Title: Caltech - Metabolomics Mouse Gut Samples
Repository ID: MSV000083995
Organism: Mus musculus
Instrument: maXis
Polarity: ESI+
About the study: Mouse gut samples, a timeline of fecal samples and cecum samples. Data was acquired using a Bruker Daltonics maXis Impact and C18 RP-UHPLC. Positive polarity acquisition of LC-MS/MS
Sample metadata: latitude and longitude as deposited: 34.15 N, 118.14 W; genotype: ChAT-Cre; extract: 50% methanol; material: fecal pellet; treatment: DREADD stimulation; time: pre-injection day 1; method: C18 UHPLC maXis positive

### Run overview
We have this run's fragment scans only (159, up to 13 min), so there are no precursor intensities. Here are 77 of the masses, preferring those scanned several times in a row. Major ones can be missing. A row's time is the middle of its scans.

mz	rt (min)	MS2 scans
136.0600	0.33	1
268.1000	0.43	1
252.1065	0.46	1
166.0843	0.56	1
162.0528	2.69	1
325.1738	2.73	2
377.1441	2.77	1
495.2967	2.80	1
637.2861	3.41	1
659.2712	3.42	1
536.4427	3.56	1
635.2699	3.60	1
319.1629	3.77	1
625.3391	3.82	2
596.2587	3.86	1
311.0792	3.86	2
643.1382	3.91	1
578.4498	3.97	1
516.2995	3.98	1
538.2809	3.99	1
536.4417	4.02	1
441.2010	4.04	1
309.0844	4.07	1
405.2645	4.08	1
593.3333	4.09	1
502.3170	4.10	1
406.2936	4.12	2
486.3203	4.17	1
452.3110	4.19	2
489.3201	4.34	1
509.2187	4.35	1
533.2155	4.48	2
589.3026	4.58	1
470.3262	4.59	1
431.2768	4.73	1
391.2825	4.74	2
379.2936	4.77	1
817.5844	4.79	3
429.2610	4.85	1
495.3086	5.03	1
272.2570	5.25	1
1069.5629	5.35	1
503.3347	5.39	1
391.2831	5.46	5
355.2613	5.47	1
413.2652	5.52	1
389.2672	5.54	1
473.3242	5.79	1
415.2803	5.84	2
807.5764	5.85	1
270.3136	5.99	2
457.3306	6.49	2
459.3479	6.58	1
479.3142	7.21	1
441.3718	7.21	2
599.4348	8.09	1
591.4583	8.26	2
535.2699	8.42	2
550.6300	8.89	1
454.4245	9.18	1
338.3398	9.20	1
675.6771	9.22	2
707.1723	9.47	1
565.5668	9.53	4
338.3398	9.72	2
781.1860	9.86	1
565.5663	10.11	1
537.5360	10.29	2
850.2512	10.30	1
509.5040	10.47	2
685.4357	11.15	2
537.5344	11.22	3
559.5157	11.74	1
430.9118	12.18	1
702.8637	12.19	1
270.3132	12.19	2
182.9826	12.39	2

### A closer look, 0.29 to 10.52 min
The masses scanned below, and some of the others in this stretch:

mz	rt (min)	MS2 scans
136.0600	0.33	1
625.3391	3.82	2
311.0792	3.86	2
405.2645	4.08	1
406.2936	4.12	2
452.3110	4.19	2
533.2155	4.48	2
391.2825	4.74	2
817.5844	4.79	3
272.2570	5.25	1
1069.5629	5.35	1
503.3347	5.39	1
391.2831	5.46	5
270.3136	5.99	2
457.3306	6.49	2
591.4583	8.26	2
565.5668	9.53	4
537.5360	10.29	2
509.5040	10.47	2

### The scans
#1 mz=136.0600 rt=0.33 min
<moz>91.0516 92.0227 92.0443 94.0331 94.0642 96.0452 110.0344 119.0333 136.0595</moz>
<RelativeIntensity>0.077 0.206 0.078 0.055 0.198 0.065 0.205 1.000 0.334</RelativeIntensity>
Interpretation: Ion formula probably C4H10NO4+.
Assigned peaks:
- 119.0333 = C4H7O4+ loss of NH3
- 136.0595 = C4H10NO4+ precursor

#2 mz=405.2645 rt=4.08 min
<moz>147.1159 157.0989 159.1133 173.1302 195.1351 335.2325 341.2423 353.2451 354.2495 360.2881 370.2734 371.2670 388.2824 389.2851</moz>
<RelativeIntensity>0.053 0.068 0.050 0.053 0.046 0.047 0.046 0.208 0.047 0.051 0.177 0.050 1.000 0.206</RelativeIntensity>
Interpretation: By mass alone: 173.1302 C13H17+, 157.0989 C12H13+, 147.1159 C11H15+.

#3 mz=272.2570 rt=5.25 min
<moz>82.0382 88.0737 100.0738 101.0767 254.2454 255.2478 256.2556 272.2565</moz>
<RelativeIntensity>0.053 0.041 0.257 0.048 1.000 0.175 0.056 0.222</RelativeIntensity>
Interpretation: Ion formula probably C16H34NO2+. This ion alone may not settle the call.
Assigned peaks:
- 100.0738 = C5H10NO+ loss of C11H24O
- 254.2454 = C16H32NO+ loss of H2O
- 272.2565 = C16H34NO2+ precursor

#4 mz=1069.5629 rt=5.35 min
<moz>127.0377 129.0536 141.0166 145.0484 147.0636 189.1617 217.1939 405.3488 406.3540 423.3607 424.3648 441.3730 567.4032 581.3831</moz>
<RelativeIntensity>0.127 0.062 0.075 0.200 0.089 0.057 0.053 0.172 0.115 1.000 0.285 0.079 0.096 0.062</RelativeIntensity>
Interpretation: By mass alone: 129.0536 C6H9O3+, 127.0377 C6H7O3+.

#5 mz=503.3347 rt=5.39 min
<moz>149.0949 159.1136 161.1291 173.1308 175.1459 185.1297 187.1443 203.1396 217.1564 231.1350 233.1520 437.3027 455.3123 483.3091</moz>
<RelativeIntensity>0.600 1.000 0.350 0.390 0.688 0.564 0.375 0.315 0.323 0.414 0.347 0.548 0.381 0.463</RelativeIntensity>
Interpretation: Ion C30H47O6+, likely [M+H]+ of C30H46O6; structure open.
Assigned peaks:
- 149.0949 = C10H13O+
- 173.1308 = C13H17+
- 175.1459 = C13H19+
- 185.1297 = C14H17+
- 217.1564 = C15H21O+
- 231.1350 = C15H19O2+
- 233.1520 = C15H21O2+
- 455.3123 = C29H43O4+ loss of CH4O2

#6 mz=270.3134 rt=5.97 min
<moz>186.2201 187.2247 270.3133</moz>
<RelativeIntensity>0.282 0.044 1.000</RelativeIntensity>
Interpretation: Ion formula C18H40N+; adduct and structure open.
Assigned peaks:
- 186.2201 = C12H28N+ loss of C6H12
- 270.3133 = C18H40N+ precursor

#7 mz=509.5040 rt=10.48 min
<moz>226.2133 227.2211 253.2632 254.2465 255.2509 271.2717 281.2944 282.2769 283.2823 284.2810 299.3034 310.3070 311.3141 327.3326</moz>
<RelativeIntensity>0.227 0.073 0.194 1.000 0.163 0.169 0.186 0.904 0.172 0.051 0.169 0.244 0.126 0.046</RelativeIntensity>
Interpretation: Ion formula C32H65N2O2+; adduct and structure open. Class: Fatty Acyls.
Assigned peaks:
- 226.2133 = C14H28NO+
- 271.2717 = C16H35N2O+
- 282.2769 = C18H36NO+
- 299.3034 = C18H39N2O+
- 310.3070 = C20H40NO+ loss of C12H25NO
- 327.3326 = C20H43N2O+ loss of C12H22O

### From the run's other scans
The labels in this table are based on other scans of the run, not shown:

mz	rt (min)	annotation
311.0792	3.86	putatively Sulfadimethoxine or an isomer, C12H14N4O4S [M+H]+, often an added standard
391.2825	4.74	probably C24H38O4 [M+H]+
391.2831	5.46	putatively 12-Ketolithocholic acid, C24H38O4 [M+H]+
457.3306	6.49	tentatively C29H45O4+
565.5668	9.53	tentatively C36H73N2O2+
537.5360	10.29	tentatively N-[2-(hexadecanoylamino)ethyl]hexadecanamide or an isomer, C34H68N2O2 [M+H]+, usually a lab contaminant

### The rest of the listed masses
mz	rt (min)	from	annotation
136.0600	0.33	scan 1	tentatively C4H10NO4+
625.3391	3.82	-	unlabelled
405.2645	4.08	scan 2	unlabelled
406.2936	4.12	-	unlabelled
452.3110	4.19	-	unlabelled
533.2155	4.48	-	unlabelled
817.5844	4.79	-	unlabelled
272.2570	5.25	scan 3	tentatively C16H34NO2+
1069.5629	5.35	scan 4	unlabelled
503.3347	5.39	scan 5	probably C30H46O6 [M+H]+
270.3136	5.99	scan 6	C18H40N+
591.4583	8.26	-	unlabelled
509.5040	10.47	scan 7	C32H65N2O2+